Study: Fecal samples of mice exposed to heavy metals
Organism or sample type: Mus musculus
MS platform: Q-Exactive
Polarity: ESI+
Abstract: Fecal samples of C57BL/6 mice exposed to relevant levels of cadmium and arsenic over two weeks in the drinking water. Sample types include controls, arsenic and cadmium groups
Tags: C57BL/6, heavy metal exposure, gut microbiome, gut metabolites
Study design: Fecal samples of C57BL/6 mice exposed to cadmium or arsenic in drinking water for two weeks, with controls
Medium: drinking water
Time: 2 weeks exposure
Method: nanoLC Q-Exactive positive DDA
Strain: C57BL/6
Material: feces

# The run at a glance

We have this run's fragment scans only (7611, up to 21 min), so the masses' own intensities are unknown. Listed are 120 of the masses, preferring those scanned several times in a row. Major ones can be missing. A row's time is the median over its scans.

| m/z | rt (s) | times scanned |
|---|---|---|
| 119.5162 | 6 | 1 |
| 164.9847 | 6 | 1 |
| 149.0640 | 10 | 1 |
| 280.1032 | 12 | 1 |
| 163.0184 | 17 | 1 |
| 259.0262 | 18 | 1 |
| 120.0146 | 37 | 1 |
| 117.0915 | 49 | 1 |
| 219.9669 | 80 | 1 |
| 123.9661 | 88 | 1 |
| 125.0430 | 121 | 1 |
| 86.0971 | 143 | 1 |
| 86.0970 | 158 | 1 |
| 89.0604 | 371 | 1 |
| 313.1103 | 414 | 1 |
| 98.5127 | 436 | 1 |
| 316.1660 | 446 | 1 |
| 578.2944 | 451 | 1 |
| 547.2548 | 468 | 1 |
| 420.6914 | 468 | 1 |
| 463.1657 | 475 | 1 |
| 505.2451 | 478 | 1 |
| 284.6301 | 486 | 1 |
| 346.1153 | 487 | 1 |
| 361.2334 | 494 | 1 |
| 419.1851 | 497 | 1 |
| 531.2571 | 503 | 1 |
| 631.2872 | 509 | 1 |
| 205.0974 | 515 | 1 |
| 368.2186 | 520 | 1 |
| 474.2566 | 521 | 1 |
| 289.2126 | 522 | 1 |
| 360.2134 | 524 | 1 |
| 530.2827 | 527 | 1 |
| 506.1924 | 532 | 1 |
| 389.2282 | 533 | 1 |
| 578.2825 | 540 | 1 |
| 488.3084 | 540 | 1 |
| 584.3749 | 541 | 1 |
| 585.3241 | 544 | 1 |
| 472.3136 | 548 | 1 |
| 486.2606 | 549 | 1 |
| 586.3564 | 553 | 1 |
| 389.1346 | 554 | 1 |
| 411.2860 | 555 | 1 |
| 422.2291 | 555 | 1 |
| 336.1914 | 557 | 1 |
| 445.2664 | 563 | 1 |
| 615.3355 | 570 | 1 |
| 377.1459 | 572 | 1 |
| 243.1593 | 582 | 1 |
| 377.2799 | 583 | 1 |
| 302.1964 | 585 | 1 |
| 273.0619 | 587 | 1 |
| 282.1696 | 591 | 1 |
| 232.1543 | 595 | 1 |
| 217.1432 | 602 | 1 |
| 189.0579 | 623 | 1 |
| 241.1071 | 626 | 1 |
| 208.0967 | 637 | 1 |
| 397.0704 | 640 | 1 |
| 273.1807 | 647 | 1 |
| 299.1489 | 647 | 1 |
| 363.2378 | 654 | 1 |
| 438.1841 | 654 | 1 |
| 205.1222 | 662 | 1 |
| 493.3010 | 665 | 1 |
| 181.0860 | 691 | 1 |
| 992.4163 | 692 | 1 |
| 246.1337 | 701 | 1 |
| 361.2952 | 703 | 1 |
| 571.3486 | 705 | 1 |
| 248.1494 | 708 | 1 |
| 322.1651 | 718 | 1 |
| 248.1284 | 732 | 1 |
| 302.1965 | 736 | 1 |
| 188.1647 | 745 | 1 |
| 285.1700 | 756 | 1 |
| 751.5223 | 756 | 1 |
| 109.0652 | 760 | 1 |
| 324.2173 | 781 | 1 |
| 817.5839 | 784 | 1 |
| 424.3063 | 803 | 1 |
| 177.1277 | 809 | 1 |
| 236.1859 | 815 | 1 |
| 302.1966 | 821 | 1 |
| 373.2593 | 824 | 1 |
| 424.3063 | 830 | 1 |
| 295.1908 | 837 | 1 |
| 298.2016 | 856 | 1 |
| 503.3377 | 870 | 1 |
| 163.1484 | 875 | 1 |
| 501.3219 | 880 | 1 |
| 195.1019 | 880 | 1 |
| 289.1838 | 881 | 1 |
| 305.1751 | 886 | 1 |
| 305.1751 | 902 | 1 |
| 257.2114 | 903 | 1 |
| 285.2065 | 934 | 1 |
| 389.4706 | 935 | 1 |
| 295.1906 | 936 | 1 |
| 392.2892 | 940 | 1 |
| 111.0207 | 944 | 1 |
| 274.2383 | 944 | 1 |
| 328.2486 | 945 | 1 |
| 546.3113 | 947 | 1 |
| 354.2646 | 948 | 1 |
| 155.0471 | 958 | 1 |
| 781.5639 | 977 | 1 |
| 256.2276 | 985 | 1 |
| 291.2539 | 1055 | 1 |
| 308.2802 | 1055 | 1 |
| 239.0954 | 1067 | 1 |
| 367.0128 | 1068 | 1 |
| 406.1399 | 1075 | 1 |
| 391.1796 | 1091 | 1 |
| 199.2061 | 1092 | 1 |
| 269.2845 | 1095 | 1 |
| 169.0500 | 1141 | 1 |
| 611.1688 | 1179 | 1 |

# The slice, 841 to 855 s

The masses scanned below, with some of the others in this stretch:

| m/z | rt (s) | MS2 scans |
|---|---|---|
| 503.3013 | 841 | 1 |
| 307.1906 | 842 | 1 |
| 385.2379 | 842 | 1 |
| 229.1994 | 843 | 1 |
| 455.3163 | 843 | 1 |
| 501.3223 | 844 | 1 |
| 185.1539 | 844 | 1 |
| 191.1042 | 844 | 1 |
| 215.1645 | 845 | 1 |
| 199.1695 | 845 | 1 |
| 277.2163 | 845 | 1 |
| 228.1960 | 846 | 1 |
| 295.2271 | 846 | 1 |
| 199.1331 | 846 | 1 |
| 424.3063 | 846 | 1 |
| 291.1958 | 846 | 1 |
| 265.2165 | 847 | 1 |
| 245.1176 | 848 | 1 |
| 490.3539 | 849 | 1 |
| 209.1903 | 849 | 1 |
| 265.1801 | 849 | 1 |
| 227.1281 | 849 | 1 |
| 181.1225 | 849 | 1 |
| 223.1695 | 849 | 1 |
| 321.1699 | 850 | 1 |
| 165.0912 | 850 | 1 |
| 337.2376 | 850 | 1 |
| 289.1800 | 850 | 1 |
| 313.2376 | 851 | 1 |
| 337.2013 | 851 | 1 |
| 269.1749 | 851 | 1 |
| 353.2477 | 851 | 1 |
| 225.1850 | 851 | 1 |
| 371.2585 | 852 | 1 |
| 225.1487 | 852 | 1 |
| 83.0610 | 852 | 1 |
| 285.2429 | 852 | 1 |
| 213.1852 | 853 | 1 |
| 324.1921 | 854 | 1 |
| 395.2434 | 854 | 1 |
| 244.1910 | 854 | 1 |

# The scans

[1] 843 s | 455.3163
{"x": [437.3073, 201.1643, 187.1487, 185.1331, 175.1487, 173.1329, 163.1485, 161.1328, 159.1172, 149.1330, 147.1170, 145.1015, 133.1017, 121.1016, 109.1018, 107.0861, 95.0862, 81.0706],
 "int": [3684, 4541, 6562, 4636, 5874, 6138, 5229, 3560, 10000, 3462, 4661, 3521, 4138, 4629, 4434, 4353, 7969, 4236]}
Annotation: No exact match. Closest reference: Asiatic Acid, CC1CCC2(C(=O)O)CCC3(C)C(=CCC4C5(C)CC(O)C(O)C(C)(CO)C5CCC43C)C2C1C ([M+H-H2O]+ 471.3469), shifted by -16.0313 (-CH4). (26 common, 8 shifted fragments) That gives C29H43O4+. The scaffold is a hypothesis.
Fragment ions:
m/z 437.3073 C29H41O3+ loss of H2O
m/z 201.1643 C15H21+
m/z 187.1487 C14H19+
m/z 185.1331 C14H17+
m/z 175.1487 C13H19+
m/z 173.1329 C13H17+
m/z 163.1485 C12H19+
m/z 161.1328 C12H17+
m/z 159.1172 C12H15+
m/z 149.1330 C11H17+
m/z 147.1170 C11H15+
m/z 145.1015 C11H13+
m/z 133.1017 C10H13+
m/z 121.1016 C9H13+
m/z 109.1018 C8H13+
m/z 107.0861 C8H11+
m/z 95.0862 C7H11+
m/z 81.0706 C6H9+

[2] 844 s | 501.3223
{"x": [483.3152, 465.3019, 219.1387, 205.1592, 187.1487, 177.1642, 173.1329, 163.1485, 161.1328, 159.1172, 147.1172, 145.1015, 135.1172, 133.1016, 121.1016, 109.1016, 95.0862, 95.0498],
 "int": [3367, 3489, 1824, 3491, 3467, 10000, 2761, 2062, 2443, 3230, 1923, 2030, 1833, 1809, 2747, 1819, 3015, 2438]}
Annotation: Composition C30H45O6+; not identified further.
Fragment ions:
m/z 483.3152 C30H43O5+ loss of H2O
m/z 465.3019 C30H41O4+ loss of 2 H2O
m/z 219.1387 C14H19O2+
m/z 205.1592 C14H21O+
m/z 187.1487 C14H19+
m/z 177.1642 C13H21+
m/z 173.1329 C13H17+
m/z 163.1485 C12H19+
m/z 161.1328 C12H17+
m/z 159.1172 C12H15+
m/z 147.1172 C11H15+
m/z 145.1015 C11H13+
m/z 135.1172 C10H15+
m/z 133.1016 C10H13+
m/z 121.1016 C9H13+
m/z 109.1016 C8H13+
m/z 95.0862 C7H11+
m/z 95.0498 C6H7O+

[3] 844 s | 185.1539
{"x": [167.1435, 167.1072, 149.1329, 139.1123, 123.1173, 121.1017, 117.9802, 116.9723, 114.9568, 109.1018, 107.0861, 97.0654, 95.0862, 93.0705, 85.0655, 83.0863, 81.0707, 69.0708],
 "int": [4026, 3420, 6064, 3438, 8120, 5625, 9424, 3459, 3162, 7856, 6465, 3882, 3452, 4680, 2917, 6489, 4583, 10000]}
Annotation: Likely formula C11H20O2 ([M+H]+, ion C11H21O2+).
Fragment ions:
m/z 167.1435 C11H19O+ loss of H2O
m/z 149.1329 C11H17+ loss of 2 H2O
m/z 139.1123 C9H15O+ loss of C2H6O
m/z 123.1173 C9H15+ loss of C2H6O2
m/z 121.1017 C9H13+
m/z 109.1018 C8H13+ loss of C3H8O2
m/z 107.0861 C8H11+
m/z 97.0654 C6H9O+ loss of C5H12O
m/z 95.0862 C7H11+ loss of C4H10O2
m/z 93.0705 C7H9+
m/z 85.0655 C5H9O+
m/z 83.0863 C6H11+
m/z 81.0707 C6H9+
m/z 69.0708 C5H9+

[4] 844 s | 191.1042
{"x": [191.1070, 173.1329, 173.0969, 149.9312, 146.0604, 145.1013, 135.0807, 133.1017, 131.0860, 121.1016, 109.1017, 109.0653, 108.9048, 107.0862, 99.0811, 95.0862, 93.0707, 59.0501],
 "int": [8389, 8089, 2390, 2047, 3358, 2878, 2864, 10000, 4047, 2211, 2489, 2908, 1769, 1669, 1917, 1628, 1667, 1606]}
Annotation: Small ions: 121.1016 C9H13+, 109.1017 C8H13+, 109.0653 C7H9O+, 107.0862 C8H11+, 99.0811 C6H11O+, 95.0862 C7H11+, 93.0707 C7H9+, 59.0501 C3H7O+.

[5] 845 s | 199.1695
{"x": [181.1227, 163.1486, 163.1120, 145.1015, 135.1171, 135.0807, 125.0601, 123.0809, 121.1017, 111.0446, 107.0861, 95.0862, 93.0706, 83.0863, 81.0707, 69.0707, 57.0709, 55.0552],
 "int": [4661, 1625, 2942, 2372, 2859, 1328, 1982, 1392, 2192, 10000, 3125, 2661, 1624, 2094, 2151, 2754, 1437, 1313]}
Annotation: Likely formula C12H22O2 ([M+H]+, ion C12H23O2+).
Fragment ions:
m/z 163.1486 C12H19+ loss of 2 H2O
m/z 135.1171 C10H15+
m/z 121.1017 C9H13+
m/z 107.0861 C8H11+
m/z 95.0862 C7H11+
m/z 93.0706 C7H9+
m/z 83.0863 C6H11+
m/z 81.0707 C6H9+
m/z 69.0707 C5H9+
m/z 57.0709 C4H9+
m/z 55.0552 C4H7+

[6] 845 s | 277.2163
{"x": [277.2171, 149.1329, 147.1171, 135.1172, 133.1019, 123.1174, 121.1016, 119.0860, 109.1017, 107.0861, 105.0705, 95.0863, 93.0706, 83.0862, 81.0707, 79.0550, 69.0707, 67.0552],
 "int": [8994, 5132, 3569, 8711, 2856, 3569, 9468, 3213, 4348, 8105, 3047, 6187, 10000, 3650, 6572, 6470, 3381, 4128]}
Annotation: Composition C18H29O2+; not identified further. Class: Fatty Acyls.
Fragment ions:
m/z 277.2171 C18H29O2+ precursor
m/z 149.1329 C11H17+
m/z 147.1171 C11H15+
m/z 135.1172 C10H15+
m/z 133.1019 C10H13+
m/z 123.1174 C9H15+
m/z 121.1016 C9H13+
m/z 119.0860 C9H11+
m/z 109.1017 C8H13+
m/z 107.0861 C8H11+
m/z 105.0705 C8H9+
m/z 95.0863 C7H11+
m/z 93.0706 C7H9+
m/z 83.0862 C6H11+
m/z 81.0707 C6H9+
m/z 79.0550 C6H7+
m/z 69.0707 C5H9+
m/z 67.0552 C5H7+

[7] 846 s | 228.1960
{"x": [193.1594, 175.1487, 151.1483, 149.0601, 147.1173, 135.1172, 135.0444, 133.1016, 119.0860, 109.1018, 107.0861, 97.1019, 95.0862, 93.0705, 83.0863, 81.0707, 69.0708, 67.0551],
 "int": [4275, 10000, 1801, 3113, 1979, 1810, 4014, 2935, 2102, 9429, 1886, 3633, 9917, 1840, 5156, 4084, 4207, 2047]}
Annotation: Composition C13H26NO2+; not identified further. Class: Fatty Acyls.
Fragment ions:
m/z 193.1594 C13H21O+ loss of H2O + NH3
m/z 175.1487 C13H19+ loss of 2 H2O + NH3
m/z 151.1483 C11H19+ loss of C2H7NO2
m/z 147.1173 C11H15+
m/z 135.1172 C10H15+
m/z 133.1016 C10H13+
m/z 119.0860 C9H11+
m/z 109.1018 C8H13+
m/z 107.0861 C8H11+
m/z 97.1019 C7H13+
m/z 95.0862 C7H11+
m/z 93.0705 C7H9+
m/z 83.0863 C6H11+
m/z 81.0707 C6H9+
m/z 69.0708 C5H9+
m/z 67.0551 C5H7+

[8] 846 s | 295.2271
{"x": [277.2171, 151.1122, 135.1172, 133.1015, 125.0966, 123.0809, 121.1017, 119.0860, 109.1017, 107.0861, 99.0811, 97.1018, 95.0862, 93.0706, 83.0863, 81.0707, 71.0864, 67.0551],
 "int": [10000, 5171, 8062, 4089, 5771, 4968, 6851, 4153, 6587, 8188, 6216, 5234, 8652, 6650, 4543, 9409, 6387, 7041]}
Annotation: Likely formula C18H30O3 ([M+H]+, ion C18H31O3+). Class: Fatty Acyls.
Fragment ions:
m/z 277.2171 C18H29O2+ loss of H2O
m/z 151.1122 C10H15O+
m/z 135.1172 C10H15+
m/z 133.1015 C10H13+
m/z 125.0966 C8H13O+
m/z 123.0809 C8H11O+
m/z 121.1017 C9H13+
m/z 119.0860 C9H11+
m/z 109.1017 C8H13+
m/z 107.0861 C8H11+
m/z 99.0811 C6H11O+
m/z 97.1018 C7H13+
m/z 95.0862 C7H11+
m/z 93.0706 C7H9+
m/z 83.0863 C6H11+
m/z 81.0707 C6H9+
m/z 71.0864 C5H11+
m/z 67.0551 C5H7+

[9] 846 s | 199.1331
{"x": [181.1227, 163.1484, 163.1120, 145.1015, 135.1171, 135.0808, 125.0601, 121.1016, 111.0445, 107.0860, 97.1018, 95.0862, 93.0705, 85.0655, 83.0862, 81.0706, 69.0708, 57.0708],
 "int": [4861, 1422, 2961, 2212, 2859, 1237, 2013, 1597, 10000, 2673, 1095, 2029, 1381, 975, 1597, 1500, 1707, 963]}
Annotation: Composition C11H19O3+; not identified further.
Fragment ions:
m/z 181.1227 C11H17O2+ loss of H2O
m/z 163.1120 C11H15O+ loss of 2 H2O
m/z 145.1015 C11H13+ loss of 3 H2O
m/z 135.1171 C10H15+ loss of CH2O2 + H2O
m/z 135.0808 C9H11O+
m/z 125.0601 C7H9O2+ loss of C4H10O
m/z 121.1016 C9H13+ loss of C2H6O3
m/z 111.0445 C6H7O2+ loss of C5H12O
m/z 107.0860 C8H11+ loss of C3H8O3
m/z 97.1018 C7H13+
m/z 95.0862 C7H11+
m/z 93.0705 C7H9+
m/z 85.0655 C5H9O+
m/z 83.0862 C6H11+
m/z 81.0706 C6H9+
m/z 69.0708 C5H9+
m/z 57.0708 C4H9+

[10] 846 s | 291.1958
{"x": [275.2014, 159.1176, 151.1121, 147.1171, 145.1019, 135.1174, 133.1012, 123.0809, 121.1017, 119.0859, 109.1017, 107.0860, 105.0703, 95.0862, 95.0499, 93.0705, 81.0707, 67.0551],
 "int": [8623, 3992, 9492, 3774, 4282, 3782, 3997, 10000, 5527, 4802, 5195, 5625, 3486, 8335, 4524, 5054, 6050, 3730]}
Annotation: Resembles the [M+H-H2O]+ spectrum of FA 18:3;O2 (m/z 293.2111); the precursor differs by -H2. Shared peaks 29, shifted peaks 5. That gives C18H27O3+. The scaffold is a hypothesis.
Fragment ions:
m/z 159.1176 C12H15+
m/z 151.1121 C10H15O+
m/z 147.1171 C11H15+
m/z 145.1019 C11H13+
m/z 135.1174 C10H15+
m/z 133.1012 C10H13+
m/z 123.0809 C8H11O+
m/z 121.1017 C9H13+
m/z 119.0859 C9H11+
m/z 109.1017 C8H13+
m/z 107.0860 C8H11+
m/z 105.0703 C8H9+
m/z 95.0862 C7H11+
m/z 95.0499 C6H7O+
m/z 93.0705 C7H9+
m/z 81.0707 C6H9+
m/z 67.0551 C5H7+

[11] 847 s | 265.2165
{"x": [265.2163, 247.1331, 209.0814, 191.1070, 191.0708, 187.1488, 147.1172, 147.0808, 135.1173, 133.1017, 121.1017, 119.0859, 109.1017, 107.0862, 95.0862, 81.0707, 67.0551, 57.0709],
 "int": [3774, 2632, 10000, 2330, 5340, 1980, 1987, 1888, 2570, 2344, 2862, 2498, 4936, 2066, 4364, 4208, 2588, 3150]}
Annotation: Composition C17H29O2+; not identified further.
Ranked candidates for C17H28O2 [M+H]+:
beta-Caryophyllene alcohol acetate, CC(=O)OC12CCCC(C)(CCC3C1CC3(C)C)C2 15%
Guaiol acetate, CC(=O)OC(C)(C)C1CCC(C)C2=C(C1)C(C)CC2 5%
not listed 80%
Fragment ions:
m/z 265.2163 C17H29O2+ precursor
m/z 187.1488 C14H19+
m/z 147.1172 C11H15+
m/z 135.1173 C10H15+
m/z 133.1017 C10H13+
m/z 121.1017 C9H13+
m/z 119.0859 C9H11+
m/z 109.1017 C8H13+
m/z 107.0862 C8H11+
m/z 95.0862 C7H11+
m/z 81.0707 C6H9+
m/z 67.0551 C5H7+
m/z 57.0709 C4H9+

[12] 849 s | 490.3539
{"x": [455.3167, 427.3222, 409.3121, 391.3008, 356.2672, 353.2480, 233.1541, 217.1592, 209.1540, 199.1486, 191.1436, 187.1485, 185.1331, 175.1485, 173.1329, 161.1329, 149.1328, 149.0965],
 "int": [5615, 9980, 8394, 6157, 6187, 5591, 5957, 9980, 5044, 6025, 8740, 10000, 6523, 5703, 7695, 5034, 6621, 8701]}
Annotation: Composition C29H48NO5+; not identified further.
Fragment ions:
m/z 455.3167 C29H43O4+ loss of H2O + NH3
m/z 427.3222 C28H43O3+ loss of CH5NO2
m/z 409.3121 C28H41O2+
m/z 391.3008 C28H39O+
m/z 233.1541 C15H21O2+
m/z 217.1592 C15H21O+
m/z 209.1540 C13H21O2+
m/z 199.1486 C15H19+
m/z 191.1436 C13H19O+
m/z 187.1485 C14H19+
m/z 185.1331 C14H17+
m/z 175.1485 C13H19+
m/z 173.1329 C13H17+
m/z 161.1329 C12H17+
m/z 149.1328 C11H17+
m/z 149.0965 C10H13O+

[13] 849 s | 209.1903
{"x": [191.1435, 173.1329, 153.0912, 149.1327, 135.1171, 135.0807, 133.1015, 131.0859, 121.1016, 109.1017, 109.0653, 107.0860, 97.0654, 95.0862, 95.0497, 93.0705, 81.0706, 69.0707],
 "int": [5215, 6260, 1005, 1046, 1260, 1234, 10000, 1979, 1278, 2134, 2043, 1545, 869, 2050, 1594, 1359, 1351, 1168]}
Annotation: Likely formula C14H24O ([M+H]+, ion C14H25O+). Much of the strong signal is not assigned to this ion.

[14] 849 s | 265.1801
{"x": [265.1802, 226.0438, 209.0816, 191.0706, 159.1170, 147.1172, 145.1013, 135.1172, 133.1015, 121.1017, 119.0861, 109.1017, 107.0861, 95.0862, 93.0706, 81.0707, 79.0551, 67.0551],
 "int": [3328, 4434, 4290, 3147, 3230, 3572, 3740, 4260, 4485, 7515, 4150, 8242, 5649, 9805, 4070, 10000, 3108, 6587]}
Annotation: Composition C16H25O3+; not identified further.
Fragment ions:
m/z 265.1802 C16H25O3+ precursor
m/z 159.1170 C12H15+
m/z 147.1172 C11H15+
m/z 145.1013 C11H13+
m/z 135.1172 C10H15+
m/z 133.1015 C10H13+
m/z 121.1017 C9H13+
m/z 119.0861 C9H11+
m/z 109.1017 C8H13+
m/z 107.0861 C8H11+
m/z 95.0862 C7H11+
m/z 93.0706 C7H9+
m/z 81.0707 C6H9+
m/z 79.0551 C6H7+
m/z 67.0551 C5H7+

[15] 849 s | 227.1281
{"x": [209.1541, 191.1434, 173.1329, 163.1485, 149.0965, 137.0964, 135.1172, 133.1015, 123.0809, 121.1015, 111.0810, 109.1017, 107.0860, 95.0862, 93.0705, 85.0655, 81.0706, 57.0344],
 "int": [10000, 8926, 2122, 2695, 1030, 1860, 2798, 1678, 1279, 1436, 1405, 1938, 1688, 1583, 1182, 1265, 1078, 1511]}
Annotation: Likely formula C12H18O4 ([M+H]+, ion C12H19O4+).

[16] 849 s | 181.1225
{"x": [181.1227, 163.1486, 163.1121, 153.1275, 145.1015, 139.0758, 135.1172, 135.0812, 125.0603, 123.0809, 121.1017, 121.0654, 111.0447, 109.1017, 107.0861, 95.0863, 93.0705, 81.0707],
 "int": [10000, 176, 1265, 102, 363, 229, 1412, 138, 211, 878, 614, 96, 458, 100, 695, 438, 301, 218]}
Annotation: Neutral formula C11H16O2 ([M+H]+); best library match Dihydroactinidiolide, SMILES CC1(C)CCCC2(C)OC(=O)C=C12. No standard was run, so an isomer is possible. Compound class: Organoheterocyclic compounds > Benzofurans.
Fragment ions:
m/z 181.1227 C11H17O2+ precursor
m/z 163.1121 C11H15O+ loss of H2O
m/z 153.1275 C10H17O+ loss of CO
m/z 145.1015 C11H13+ loss of 2 H2O
m/z 139.0758 C8H11O2+ loss of C3H6
m/z 135.1172 C10H15+ loss of CH2O2
m/z 125.0603 C7H9O2+ loss of C4H8
m/z 123.0809 C8H11O+ loss of C3H6O
m/z 121.1017 C9H13+ loss of C2H4O2
m/z 121.0654 C8H9O+ loss of C3H8O
m/z 111.0447 C6H7O2+ loss of C5H10
m/z 109.1017 C8H13+ loss of C3H4O2
m/z 107.0861 C8H11+ loss of C3H6O2
m/z 95.0863 C7H11+ loss of C4H6O2
m/z 93.0705 C7H9+ loss of C4H8O2
m/z 81.0707 C6H9+

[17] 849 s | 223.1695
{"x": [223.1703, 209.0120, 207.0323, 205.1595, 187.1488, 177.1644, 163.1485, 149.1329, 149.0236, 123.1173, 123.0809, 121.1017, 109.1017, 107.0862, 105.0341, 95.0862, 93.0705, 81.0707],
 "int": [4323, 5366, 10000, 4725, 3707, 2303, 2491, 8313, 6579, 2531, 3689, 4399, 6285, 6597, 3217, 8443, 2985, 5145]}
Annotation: Likely formula C14H22O2 ([M+H]+, ion C14H23O2+).
Fragment ions:
m/z 223.1703 C14H23O2+ precursor
m/z 205.1595 C14H21O+ loss of H2O
m/z 187.1488 C14H19+ loss of 2 H2O
m/z 177.1644 C13H21+ loss of CH2O2
m/z 163.1485 C12H19+ loss of C2H4O2
m/z 149.1329 C11H17+ loss of C3H6O2
m/z 123.1173 C9H15+
m/z 123.0809 C8H11O+
m/z 121.1017 C9H13+
m/z 109.1017 C8H13+
m/z 107.0862 C8H11+
m/z 105.0341 C7H5O+
m/z 95.0862 C7H11+
m/z 93.0705 C7H9+
m/z 81.0707 C6H9+

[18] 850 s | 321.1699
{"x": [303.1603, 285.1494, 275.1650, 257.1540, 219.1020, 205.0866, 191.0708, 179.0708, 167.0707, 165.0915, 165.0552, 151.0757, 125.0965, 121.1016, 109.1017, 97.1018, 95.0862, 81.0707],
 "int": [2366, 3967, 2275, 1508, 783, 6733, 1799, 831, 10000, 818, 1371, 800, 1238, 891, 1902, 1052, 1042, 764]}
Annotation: Composition C18H25O5+; not identified further.
Fragment ions:
m/z 303.1603 C18H23O4+ loss of H2O
m/z 285.1494 C18H21O3+ loss of 2 H2O
m/z 275.1650 C17H23O3+ loss of CH2O2
m/z 257.1540 C17H21O2+ loss of CH2O2 + H2O
m/z 219.1020 C13H15O3+
m/z 205.0866 C12H13O3+
m/z 191.0708 C11H11O3+
m/z 179.0708 C10H11O3+
m/z 167.0707 C9H11O3+
m/z 165.0915 C10H13O2+
m/z 165.0552 C9H9O3+
m/z 151.0757 C9H11O2+
m/z 125.0965 C8H13O+
m/z 121.1016 C9H13+
m/z 109.1017 C8H13+
m/z 97.1018 C7H13+
m/z 95.0862 C7H11+
m/z 81.0707 C6H9+

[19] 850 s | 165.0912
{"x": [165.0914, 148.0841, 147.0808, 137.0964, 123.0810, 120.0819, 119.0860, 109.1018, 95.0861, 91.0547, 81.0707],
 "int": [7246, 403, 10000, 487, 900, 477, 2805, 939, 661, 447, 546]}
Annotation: Composition C10H13O2+; not identified further.
Fragment ions:
m/z 165.0914 C10H13O2+ precursor
m/z 147.0808 C10H11O+ loss of H2O
m/z 137.0964 C9H13O+ loss of CO
m/z 123.0810 C8H11O+ loss of C2H2O
m/z 119.0860 C9H11+ loss of CH2O2
m/z 109.1018 C8H13+ loss of C2O2
m/z 95.0861 C7H11+ loss of C3H2O2
m/z 91.0547 C7H7+ loss of C3H6O2
m/z 81.0707 C6H9+ loss of C4H4O2

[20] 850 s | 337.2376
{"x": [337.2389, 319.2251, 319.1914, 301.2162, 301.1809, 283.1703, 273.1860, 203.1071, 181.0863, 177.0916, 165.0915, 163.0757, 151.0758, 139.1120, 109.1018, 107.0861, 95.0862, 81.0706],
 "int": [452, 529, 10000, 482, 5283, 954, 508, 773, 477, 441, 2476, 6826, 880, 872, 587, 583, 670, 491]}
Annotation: Likely formula C20H32O4 ([M+H]+, ion C20H33O4+). Much of the strong signal is not assigned to this ion.

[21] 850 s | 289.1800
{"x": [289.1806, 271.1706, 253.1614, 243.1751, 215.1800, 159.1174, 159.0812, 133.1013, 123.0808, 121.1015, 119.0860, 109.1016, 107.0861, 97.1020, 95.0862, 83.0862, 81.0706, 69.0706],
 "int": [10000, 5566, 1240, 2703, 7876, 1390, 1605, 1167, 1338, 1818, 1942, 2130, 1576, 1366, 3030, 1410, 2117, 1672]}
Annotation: Composition C18H25O3+; not identified further.
Ranked candidates for C18H24O3 [M+H]+:
CC1C(=O)OC(=O)C1C1C(C)C2CC1C1C3CCC(C3)C21 7%
O=C1OC(=O)C2CCCCCC(C3=CCCCCCC3)=C12 4%
not listed 89%
Fragment ions:
m/z 289.1806 C18H25O3+ precursor
m/z 271.1706 C18H23O2+ loss of H2O
m/z 243.1751 C17H23O+ loss of CH2O2
m/z 215.1800 C16H23+ loss of C2H2O3
m/z 159.1174 C12H15+
m/z 159.0812 C11H11O+
m/z 133.1013 C10H13+
m/z 123.0808 C8H11O+
m/z 121.1015 C9H13+
m/z 119.0860 C9H11+
m/z 109.1016 C8H13+
m/z 107.0861 C8H11+
m/z 97.1020 C7H13+
m/z 95.0862 C7H11+
m/z 83.0862 C6H11+
m/z 81.0706 C6H9+
m/z 69.0706 C5H9+

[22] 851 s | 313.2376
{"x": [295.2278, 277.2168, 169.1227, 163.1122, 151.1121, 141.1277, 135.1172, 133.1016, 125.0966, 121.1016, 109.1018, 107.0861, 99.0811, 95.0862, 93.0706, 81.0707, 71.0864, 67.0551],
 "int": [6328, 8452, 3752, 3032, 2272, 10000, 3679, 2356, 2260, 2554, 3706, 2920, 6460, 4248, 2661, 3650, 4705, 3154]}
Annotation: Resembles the [M+H-H2O]+ spectrum of FA 18:2;O3 (m/z 311.2217); the precursor differs by +H2. 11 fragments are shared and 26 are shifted. That gives C18H33O4+. Suggests two more hydrogens (a reduced form). The link is tentative.
Fragment ions:
m/z 295.2278 C18H31O3+ loss of H2O
m/z 277.2168 C18H29O2+ loss of 2 H2O
m/z 163.1122 C11H15O+
m/z 151.1121 C10H15O+
m/z 135.1172 C10H15+
m/z 133.1016 C10H13+
m/z 125.0966 C8H13O+
m/z 121.1016 C9H13+
m/z 109.1018 C8H13+
m/z 107.0861 C8H11+
m/z 99.0811 C6H11O+
m/z 95.0862 C7H11+
m/z 93.0706 C7H9+
m/z 81.0707 C6H9+
m/z 71.0864 C5H11+
m/z 67.0551 C5H7+

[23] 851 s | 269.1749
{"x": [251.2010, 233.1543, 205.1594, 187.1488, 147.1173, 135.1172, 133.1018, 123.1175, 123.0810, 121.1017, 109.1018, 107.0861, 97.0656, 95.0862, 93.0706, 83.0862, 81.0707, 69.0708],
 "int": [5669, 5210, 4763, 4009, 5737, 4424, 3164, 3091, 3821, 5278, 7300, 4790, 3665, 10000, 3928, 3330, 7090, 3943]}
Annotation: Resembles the [M+H]+ spectrum of 1-methyl-4-(6-methylhept-5-en-2-yl)-2,3-dioxabicyclo[2.2.2]oct-5-ene (CC(C)=CCCC(C)C12C=CC(C)(CC1)OO2, m/z 237.1849); the precursor differs by +O2. 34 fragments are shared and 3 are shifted. Likely C15H24O4, observed as [M+H]+. Suggests two more oxygens. The formula is firmer than the structure.
Fragment ions:
m/z 233.1543 C15H21O2+ loss of 2 H2O
m/z 147.1173 C11H15+
m/z 135.1172 C10H15+
m/z 133.1018 C10H13+
m/z 123.1175 C9H15+
m/z 123.0810 C8H11O+
m/z 121.1017 C9H13+
m/z 109.1018 C8H13+
m/z 107.0861 C8H11+
m/z 97.0656 C6H9O+
m/z 95.0862 C7H11+
m/z 93.0706 C7H9+
m/z 83.0862 C6H11+
m/z 81.0707 C6H9+
m/z 69.0708 C5H9+

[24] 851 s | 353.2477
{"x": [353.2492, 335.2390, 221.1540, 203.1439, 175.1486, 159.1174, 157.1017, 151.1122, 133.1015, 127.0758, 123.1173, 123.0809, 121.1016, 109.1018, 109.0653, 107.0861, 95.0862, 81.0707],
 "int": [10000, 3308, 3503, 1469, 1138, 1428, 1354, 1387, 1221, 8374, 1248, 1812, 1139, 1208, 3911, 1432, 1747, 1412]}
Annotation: Composition C24H33O2+; not identified further.
Fragment ions:
m/z 353.2492 C24H33O2+ precursor
m/z 335.2390 C24H31O+ loss of H2O
m/z 221.1540 C14H21O2+
m/z 203.1439 C14H19O+
m/z 175.1486 C13H19+
m/z 159.1174 C12H15+
m/z 157.1017 C12H13+
m/z 151.1122 C10H15O+
m/z 133.1015 C10H13+
m/z 127.0758 C7H11O2+
m/z 123.1173 C9H15+
m/z 123.0809 C8H11O+
m/z 121.1016 C9H13+
m/z 109.1018 C8H13+
m/z 109.0653 C7H9O+
m/z 107.0861 C8H11+
m/z 95.0862 C7H11+
m/z 81.0707 C6H9+

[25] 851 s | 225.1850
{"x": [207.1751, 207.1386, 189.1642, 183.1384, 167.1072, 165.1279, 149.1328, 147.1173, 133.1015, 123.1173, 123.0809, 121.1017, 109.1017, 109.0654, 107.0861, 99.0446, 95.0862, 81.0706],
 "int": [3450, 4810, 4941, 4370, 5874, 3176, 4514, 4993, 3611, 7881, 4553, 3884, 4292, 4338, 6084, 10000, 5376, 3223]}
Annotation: Composition C14H25O2+; not identified further.
Fragment ions:
m/z 207.1751 C14H23O+ loss of H2O
m/z 189.1642 C14H21+ loss of 2 H2O
m/z 183.1384 C11H19O2+ loss of C3H6
m/z 167.1072 C10H15O2+ loss of C4H10
m/z 165.1279 C11H17O+ loss of C3H8O
m/z 149.1328 C11H17+ loss of C3H8O2
m/z 147.1173 C11H15+
m/z 123.1173 C9H15+
m/z 123.0809 C8H11O+
m/z 121.1017 C9H13+
m/z 109.1017 C8H13+
m/z 109.0654 C7H9O+
m/z 107.0861 C8H11+
m/z 99.0446 C5H7O2+
m/z 95.0862 C7H11+
m/z 81.0706 C6H9+

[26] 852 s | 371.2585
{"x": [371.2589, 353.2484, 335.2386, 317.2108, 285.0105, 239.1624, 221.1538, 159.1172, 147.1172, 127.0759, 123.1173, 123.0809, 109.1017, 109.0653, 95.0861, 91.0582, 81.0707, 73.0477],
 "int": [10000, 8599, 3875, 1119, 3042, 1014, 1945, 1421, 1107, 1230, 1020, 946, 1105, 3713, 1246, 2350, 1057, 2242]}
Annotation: Composition C24H35O3+; not identified further. Class: Steroids and steroid derivatives.
Fragment ions:
m/z 371.2589 C24H35O3+ precursor
m/z 353.2484 C24H33O2+ loss of H2O
m/z 335.2386 C24H31O+ loss of 2 H2O
m/z 221.1538 C14H21O2+
m/z 159.1172 C12H15+
m/z 147.1172 C11H15+
m/z 127.0759 C7H11O2+
m/z 123.1173 C9H15+
m/z 123.0809 C8H11O+
m/z 109.1017 C8H13+
m/z 109.0653 C7H9O+
m/z 95.0861 C7H11+
m/z 81.0707 C6H9+

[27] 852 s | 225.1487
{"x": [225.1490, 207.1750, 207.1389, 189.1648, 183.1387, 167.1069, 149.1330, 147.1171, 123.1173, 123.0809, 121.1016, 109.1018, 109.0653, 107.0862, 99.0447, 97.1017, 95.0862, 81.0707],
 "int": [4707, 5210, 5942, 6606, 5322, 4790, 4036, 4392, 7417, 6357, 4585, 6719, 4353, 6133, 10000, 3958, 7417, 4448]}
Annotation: Likely formula C13H20O3 ([M+H]+, ion C13H21O3+).
Fragment ions:
m/z 225.1490 C13H21O3+ precursor
m/z 207.1389 C13H19O2+ loss of H2O
m/z 183.1387 C11H19O2+ loss of C2H2O
m/z 167.1069 C10H15O2+ loss of C3H6O
m/z 149.1330 C11H17+ loss of C2H4O3
m/z 147.1171 C11H15+ loss of C2H6O3
m/z 123.1173 C9H15+
m/z 123.0809 C8H11O+
m/z 121.1016 C9H13+
m/z 109.1018 C8H13+
m/z 109.0653 C7H9O+
m/z 107.0862 C8H11+
m/z 99.0447 C5H7O2+
m/z 97.1017 C7H13+
m/z 95.0862 C7H11+
m/z 81.0707 C6H9+

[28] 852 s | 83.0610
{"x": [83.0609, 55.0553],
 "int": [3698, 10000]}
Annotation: Composition C4H7N2+; not identified further. This scan alone may not settle the call.

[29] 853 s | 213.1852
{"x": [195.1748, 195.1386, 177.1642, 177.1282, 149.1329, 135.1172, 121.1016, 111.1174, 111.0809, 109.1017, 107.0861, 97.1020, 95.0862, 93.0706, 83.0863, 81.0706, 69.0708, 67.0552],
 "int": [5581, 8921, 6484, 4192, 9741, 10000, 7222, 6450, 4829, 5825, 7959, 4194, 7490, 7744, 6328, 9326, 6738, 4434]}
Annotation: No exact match. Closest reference: 5-Dodecanolide, CCCCCCCC1CCCC(=O)O1 ([M+H]+ 199.1693), shifted by +14.0157 (+CH2). 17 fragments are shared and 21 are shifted. That gives C13H24O2 ([M+H]+). Suggests one more CH2 (methylated form or homolog). The formula is firmer than the structure.
Fragment ions:
m/z 195.1748 C13H23O+ loss of H2O
m/z 177.1642 C13H21+ loss of 2 H2O
m/z 149.1329 C11H17+
m/z 135.1172 C10H15+
m/z 111.1174 C8H15+
m/z 111.0809 C7H11O+
m/z 109.1017 C8H13+
m/z 107.0861 C8H11+
m/z 97.1020 C7H13+
m/z 95.0862 C7H11+
m/z 93.0706 C7H9+
m/z 83.0863 C6H11+
m/z 81.0706 C6H9+
m/z 69.0708 C5H9+
m/z 67.0552 C5H7+

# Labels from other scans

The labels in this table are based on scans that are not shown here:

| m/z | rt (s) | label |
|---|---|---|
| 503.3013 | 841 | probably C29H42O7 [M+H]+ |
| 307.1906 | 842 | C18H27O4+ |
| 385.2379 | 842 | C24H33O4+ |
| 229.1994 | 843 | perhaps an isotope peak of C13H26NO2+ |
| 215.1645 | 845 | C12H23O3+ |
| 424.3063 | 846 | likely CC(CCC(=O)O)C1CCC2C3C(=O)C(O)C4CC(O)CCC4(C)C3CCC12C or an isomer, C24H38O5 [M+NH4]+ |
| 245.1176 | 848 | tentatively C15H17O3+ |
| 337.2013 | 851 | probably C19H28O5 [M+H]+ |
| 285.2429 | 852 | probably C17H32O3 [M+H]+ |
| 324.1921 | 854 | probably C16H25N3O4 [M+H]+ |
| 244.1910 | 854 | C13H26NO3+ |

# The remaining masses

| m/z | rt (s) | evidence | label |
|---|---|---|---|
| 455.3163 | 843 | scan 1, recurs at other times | C29H43O4+ (perhaps background, or a peak's tail) |
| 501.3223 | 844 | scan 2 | C30H45O6+ |
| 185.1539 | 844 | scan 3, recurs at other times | probably C11H20O2 [M+H]+ (perhaps background, or a peak's tail) |
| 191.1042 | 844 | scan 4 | not assigned |
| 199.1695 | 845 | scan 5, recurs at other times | probably C12H22O2 [M+H]+ (perhaps background, or a peak's tail) |
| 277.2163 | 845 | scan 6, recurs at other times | C18H29O2+ (perhaps background, or a peak's tail) |
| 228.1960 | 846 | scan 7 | C13H26NO2+ |
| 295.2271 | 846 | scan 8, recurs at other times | probably C18H30O3 [M+H]+ (perhaps background, or a peak's tail) |
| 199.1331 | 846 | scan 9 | C11H19O3+ |
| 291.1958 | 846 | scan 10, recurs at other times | C18H27O3+ (perhaps background, or a peak's tail) |
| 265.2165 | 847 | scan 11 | C17H29O2+ |
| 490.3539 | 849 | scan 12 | C29H48NO5+ |
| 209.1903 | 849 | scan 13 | probably C14H24O [M+H]+ (the spectrum may be mixed) |
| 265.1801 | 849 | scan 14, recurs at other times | C16H25O3+ (perhaps background, or a peak's tail) |
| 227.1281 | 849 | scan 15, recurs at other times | probably C12H18O4 [M+H]+ (perhaps background, or a peak's tail) |
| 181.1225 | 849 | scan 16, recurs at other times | putatively Dihydroactinidiolide, C11H16O2 [M+H]+ (perhaps background, or a peak's tail) |
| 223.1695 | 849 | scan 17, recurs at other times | probably C14H22O2 [M+H]+ (perhaps background, or a peak's tail) |
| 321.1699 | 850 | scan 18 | C18H25O5+ |
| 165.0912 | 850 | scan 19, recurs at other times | C10H13O2+ (perhaps background, or a peak's tail) |
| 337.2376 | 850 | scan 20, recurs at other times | probably C20H32O4 [M+H]+ (the spectrum may be mixed) (perhaps background, or a peak's tail) |
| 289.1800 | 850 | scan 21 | C18H25O3+ |
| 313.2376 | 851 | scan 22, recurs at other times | C18H33O4+ (perhaps background, or a peak's tail) |
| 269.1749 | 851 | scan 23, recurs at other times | probably C15H24O4 [M+H]+ (perhaps background, or a peak's tail) |
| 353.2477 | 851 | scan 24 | C24H33O2+ |
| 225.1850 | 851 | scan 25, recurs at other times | C14H25O2+ (perhaps background, or a peak's tail) |
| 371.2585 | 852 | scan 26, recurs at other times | C24H35O3+ (perhaps background, or a peak's tail) |
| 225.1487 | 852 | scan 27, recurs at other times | probably C13H20O3 [M+H]+ (perhaps background, or a peak's tail) |
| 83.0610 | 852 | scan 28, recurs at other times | probably C4H7N2+ (perhaps background, or a peak's tail) |
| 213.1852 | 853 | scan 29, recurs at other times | probably C13H24O2 [M+H]+ (perhaps background, or a peak's tail) |
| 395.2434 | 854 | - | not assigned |